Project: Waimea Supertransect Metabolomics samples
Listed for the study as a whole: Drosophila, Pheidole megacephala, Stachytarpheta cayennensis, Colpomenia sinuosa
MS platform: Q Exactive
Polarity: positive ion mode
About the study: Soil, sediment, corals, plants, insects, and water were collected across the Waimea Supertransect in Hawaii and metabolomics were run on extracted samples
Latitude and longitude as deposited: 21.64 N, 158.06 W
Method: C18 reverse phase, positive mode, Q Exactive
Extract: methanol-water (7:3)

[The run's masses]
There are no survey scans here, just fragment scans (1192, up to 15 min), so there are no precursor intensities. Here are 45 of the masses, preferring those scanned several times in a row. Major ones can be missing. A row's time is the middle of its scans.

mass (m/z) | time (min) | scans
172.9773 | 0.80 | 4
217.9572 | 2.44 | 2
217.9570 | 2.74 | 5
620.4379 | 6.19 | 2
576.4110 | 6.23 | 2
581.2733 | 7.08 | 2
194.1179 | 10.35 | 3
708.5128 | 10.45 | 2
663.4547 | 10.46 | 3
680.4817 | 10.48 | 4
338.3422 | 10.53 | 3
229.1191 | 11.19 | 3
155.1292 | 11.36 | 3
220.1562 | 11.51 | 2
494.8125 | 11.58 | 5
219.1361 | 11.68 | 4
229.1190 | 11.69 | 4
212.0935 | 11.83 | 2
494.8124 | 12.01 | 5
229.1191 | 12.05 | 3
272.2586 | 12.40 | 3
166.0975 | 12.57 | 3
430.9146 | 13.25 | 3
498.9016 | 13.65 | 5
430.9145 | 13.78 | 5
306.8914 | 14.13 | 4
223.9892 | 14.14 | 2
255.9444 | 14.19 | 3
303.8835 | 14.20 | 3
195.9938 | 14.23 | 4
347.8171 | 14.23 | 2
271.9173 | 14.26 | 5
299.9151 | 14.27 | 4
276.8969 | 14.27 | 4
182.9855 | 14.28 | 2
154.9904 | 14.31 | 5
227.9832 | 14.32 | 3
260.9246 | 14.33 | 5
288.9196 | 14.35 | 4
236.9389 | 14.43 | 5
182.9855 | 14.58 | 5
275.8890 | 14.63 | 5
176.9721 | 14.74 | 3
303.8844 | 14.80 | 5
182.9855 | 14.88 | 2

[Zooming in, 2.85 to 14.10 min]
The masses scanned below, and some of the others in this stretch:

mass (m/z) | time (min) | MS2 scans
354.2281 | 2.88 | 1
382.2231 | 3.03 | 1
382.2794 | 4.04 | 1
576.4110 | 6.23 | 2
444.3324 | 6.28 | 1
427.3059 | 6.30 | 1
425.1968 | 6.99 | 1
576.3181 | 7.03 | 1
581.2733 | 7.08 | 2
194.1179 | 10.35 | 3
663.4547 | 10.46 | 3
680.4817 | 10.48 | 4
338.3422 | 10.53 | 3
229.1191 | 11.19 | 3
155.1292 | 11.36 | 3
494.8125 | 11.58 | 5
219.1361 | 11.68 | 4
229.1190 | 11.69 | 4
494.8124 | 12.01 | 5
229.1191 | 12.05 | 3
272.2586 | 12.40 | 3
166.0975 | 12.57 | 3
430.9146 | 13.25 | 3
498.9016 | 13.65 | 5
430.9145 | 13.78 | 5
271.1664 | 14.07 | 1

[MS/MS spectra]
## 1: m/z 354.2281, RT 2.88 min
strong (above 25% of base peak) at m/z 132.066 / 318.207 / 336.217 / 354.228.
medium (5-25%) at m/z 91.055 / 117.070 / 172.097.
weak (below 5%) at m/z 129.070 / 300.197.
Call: C19H32NO5+; most likely C19H31NO5 as [M+H]+. No structure assigned. Confidence 1.00. Likely class: Benzene and substituted derivatives.
Fragment ions: 354.228 = C19H32NO5+ (precursor) | 336.217 = C19H30NO4+ loss of H2O | 318.207 = C19H28NO3+ loss of 2 H2O | 300.197 = C19H26NO2+ loss of 3 H2O | 172.097 = C8H14NO3+ loss of C11H18O2 | 132.066 = C5H10NO3+ | 117.070 = C9H9+ | 91.055 = C7H7+

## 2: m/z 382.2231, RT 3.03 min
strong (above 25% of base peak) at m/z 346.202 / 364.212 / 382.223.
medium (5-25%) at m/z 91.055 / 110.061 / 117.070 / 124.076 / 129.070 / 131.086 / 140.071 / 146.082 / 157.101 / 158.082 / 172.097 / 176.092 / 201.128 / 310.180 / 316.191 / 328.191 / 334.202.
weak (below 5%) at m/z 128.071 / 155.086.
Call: Ion formula C20H32NO6+; adduct and structure open. Confidence 0.99.
Fragment ions: 382.223 = C20H32NO6+ (precursor) | 364.212 = C20H30NO5+ loss of H2O | 346.202 = C20H28NO4+ loss of 2 H2O | 334.202 = C19H28NO4+ loss of CH4O2 | 328.191 = C20H26NO3+ loss of 3 H2O | 316.191 = C19H26NO3+ | 310.180 = C20H24NO2+ | 201.128 = C14H17O+ loss of C6H15NO5 | 176.092 = C7H14NO4+ | 172.097 = C8H14NO3+ | 158.082 = C7H12NO3+ | 157.101 = C12H13+ | 155.086 = C12H11+ | 146.082 = C6H12NO3+ | 140.071 = C7H10NO2+ | 131.086 = C10H11+ | 129.070 = C10H9+ | 128.071 = C6H10NO2+ | 124.076 = C7H10NO+ | 117.070 = C9H9+ | 110.061 = C6H8NO+ | 91.055 = C7H7+

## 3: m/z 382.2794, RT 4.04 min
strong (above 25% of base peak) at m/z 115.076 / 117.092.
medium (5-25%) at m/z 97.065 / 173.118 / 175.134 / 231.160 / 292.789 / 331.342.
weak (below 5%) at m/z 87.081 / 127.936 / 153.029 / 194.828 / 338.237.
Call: C18H40NO7+; most likely C18H36O7 as [M+NH4]+. No structure assigned. Confidence 0.98. Likely class: Organooxygen compounds.
Chance of each structure for C18H36O7 [M+NH4]+: CC(O)COC(C)COC(C)COC(C)COC(C)COCC1CO1 (in silico), p=0.07 | CC(O)COC(C)COCC(C)OCC(C)OCC1COC(C)(C)O1, p=0.04 | CC(=O)COCC(C)OCC(C)OCC(C)OCC(C)OCC(C)O (in silico), p=0.03 | not listed, p=0.86
Fragment ions: 175.134 = C9H19O3+ | 173.118 = C9H17O3+ | 117.092 = C6H13O2+ | 115.076 = C6H11O2+ | 97.065 = C6H9O+ | 87.081 = C5H11O+

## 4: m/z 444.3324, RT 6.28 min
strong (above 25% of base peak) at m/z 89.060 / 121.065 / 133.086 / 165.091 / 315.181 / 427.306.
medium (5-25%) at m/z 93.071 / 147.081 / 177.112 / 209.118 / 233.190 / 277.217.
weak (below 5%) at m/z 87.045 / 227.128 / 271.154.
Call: [M+NH4]+ of C24H42O6, probably CC(C)(C)CC(C)(C)c1ccc(OCCOCCOCCOCCOCCO)cc1. Confidence 0.77. Likely class: Benzene and substituted derivatives.
Chance of each structure for C24H42O6 [M+NH4]+: CC(C)(C)CC(C)(C)c1ccc(OCCOCCOCCOCCOCCO)cc1, p=0.77 | not listed, p=0.23
Fragment ions: 427.306 = C24H43O6+ loss of NH3 | 315.181 = C16H27O6+ from *c1ccc(OCCOCCOCCOCCOCCO)cc1 | 271.154 = C14H23O5+ loss of C10H23NO | 233.190 = C16H25O+ from *CCOc1ccc(C(C)(C)CC(C)(C)C)cc1 | 227.128 = C12H19O4+ | 209.118 = C12H17O3+ | 165.091 = C10H13O2+ | 147.081 = C10H11O+ | 121.065 = C8H9O+ | 93.071 = C7H9+

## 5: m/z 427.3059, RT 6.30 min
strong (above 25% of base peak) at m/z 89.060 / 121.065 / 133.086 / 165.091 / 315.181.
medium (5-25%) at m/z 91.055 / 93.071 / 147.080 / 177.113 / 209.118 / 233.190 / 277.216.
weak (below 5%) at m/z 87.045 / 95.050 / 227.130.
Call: Elutes with scan 4, and the two masses fit one molecule, C24H42O6, as [M+NH4]+ there and [M+H]+ here. The ion is then C24H43O6+.
Fragment ions: 315.181 = C16H27O6+ loss of C8H16 | 233.190 = C16H25O+ loss of C8H18O5 | 209.118 = C12H17O3+ | 165.091 = C10H13O2+ | 147.080 = C10H11O+ | 121.065 = C8H9O+ | 95.050 = C6H7O+ | 93.071 = C7H9+ | 91.055 = C7H7+ | 87.045 = C4H7O2+

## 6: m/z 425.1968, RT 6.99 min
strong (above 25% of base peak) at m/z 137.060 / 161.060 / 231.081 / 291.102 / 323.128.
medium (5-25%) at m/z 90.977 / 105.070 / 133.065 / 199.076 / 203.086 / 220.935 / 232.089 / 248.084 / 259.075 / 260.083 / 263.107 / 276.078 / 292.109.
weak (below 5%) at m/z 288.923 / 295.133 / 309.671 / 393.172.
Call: Ion formula C25H29O6+; adduct and structure open. Confidence 0.99.
Fragment ions: 393.172 = C24H25O5+ loss of CH4O | 323.128 = C20H19O4+ loss of C5H10O2 | 295.133 = C19H19O3+ loss of C6H10O3 | 291.102 = C19H15O3+ loss of C6H14O3 | 276.078 = C18H12O3+• | 263.107 = C18H15O2+ loss of C7H14O4 | 260.083 = C18H12O2+• | 248.084 = C17H12O2+• | 231.081 = C17H11O+ loss of C8H18O5 | 203.086 = C16H11+ | 199.076 = C13H11O2+ | 161.060 = C10H9O2+ | 137.060 = C8H9O2+ | 133.065 = C9H9O+ | 105.070 = C8H9+

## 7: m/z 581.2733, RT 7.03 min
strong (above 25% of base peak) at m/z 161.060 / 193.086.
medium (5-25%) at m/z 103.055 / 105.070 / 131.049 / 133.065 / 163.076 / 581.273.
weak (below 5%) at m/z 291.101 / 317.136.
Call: [M+Na]+ of C31H42O9; best candidate, uncertain: COc1cc(C(OC)C(COC(=O)CC(C)C)Oc2ccc(C=CCOC(=O)CC(C)C)cc2OC)ccc1O. Confidence 0.53. Likely class: Phenols.
Chance of each structure for C31H42O9 [M+Na]+: COc1cc(C(OC)C(COC(=O)CC(C)C)Oc2ccc(C=CCOC(=O)CC(C)C)cc2OC)ccc1O, p=0.53 | not listed, p=0.47
Fragment ions: 581.273 = C31H42NaO9+ (precursor) | 291.101 = C17H16NaO3+ | 193.086 = C11H13O3+ | 163.076 = C10H11O2+ | 161.060 = C10H9O2+ | 133.065 = C9H9O+ | 131.049 = C9H7O+ | 105.070 = C8H9+ | 103.055 = C8H7+

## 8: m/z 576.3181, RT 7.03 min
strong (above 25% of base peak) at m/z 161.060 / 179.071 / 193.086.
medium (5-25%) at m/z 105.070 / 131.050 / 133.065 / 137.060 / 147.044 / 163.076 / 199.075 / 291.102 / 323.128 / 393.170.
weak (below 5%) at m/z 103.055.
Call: Elutes with scan 7, and together they fit one molecule, C31H42O9, as [M+Na]+ there and [M+NH4]+ here. So this ion is probably C31H46NO9+.
Chance of each structure for C31H42O9 [M+NH4]+: COc1cc(C(OC)C(COC(=O)CC(C)C)Oc2ccc(C=CCOC(=O)CC(C)C)cc2OC)ccc1O, p=0.13 | not listed, p=0.87
Fragment ions: 291.102 = C19H15O3+ | 199.075 = C13H11O2+ | 193.086 = C11H13O3+ | 179.071 = C10H11O3+ | 163.076 = C10H11O2+ | 161.060 = C10H9O2+ | 147.044 = C9H7O2+ | 137.060 = C8H9O2+ | 133.065 = C9H9O+ | 131.050 = C9H7O+ | 105.070 = C8H9+

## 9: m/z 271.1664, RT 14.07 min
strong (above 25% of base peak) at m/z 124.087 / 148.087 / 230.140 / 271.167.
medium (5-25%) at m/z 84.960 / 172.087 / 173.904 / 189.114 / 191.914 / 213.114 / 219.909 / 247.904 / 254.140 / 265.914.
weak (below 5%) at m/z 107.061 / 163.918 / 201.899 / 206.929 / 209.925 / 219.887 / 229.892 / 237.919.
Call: Ion formula C14H19N6+; adduct and structure open. Another ion of the same compound would help confirm this. Confidence 0.96.
Fragment ions: 271.167 = C14H19N6+ (precursor) | 254.140 = C14H16N5+ loss of NH3 | 230.140 = C12H16N5+ loss of C2H3N | 213.114 = C12H13N4+ loss of C2H6N2 | 189.114 = C10H13N4+ loss of C4H6N2 | 172.087 = C10H10N3+ loss of C4H9N3 | 148.087 = C8H10N3+ loss of C6H9N3 | 124.087 = C6H10N3+ loss of C8H9N3 | 107.061 = C6H7N2+ loss of C8H12N4

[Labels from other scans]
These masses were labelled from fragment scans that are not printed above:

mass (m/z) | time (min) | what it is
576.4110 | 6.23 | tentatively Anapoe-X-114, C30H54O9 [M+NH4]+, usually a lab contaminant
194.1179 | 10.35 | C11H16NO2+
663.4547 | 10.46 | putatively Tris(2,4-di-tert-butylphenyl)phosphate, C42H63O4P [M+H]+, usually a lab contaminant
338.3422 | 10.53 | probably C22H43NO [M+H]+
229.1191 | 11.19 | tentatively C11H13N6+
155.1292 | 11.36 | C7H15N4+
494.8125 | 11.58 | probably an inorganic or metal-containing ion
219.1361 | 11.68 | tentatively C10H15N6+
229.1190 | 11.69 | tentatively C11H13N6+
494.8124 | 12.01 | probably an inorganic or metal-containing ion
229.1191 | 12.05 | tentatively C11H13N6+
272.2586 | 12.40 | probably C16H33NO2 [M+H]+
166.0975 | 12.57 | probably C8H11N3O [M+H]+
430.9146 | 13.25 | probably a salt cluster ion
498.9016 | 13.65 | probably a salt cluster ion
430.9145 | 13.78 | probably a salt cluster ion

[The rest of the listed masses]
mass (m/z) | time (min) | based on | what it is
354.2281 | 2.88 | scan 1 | probably C19H31NO5 [M+H]+
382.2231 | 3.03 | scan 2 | C20H32NO6+
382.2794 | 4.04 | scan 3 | probably C18H36O7 [M+NH4]+
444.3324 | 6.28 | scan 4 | likely CC(C)(C)CC(C)(C)c1ccc(OCCOCCOCCOCCOCCO)cc1, C24H42O6 [M+NH4]+, usually a lab contaminant
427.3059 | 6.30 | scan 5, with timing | probably [M+H]+ of the molecule that gives 444.3324 (likely CC(C)(C)CC(C)(C)c1ccc(OCCOCCOCCOCCOCCO)cc1), usually a lab contaminant
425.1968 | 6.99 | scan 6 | C25H29O6+
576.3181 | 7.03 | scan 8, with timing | probably [M+NH4]+ of the molecule that gives 581.2733 (C31H42O9)
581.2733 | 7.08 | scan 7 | tentatively COc1cc(C(OC)C(COC(=O)CC(C)C)Oc2ccc(C=CCOC(=O)CC(C)C)cc2OC)ccc1O, C31H42O9 [M+Na]+
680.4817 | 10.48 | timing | probably [M+NH4]+ of the molecule that gives 663.4547 (putatively Tris(2,4-di-tert-butylphenyl)phosphate), usually a lab contaminant
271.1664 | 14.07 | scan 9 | probably C14H19N6+

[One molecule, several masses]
- At 6.28 min, 2 masses probably come from one molecule, likely CC(C)(C)CC(C)(C)c1ccc(OCCOCCOCCOCCOCCO)cc1 (C24H42O6), usually a lab contaminant: 444.3324 [M+NH4]+ and 427.3059 [M+H]+.
- At 7.08 min, 2 masses probably come from one molecule, tentatively COc1cc(C(OC)C(COC(=O)CC(C)C)Oc2ccc(C=CCOC(=O)CC(C)C)cc2OC)ccc1O (C31H42O9): 581.2733 [M+Na]+ and 576.3181 [M+NH4]+.
- At 10.46 min, 2 masses probably come from one molecule, putatively Tris(2,4-di-tert-butylphenyl)phosphate (C42H63O4P), usually a lab contaminant: 663.4547 [M+H]+ and 680.4817 [M+NH4]+.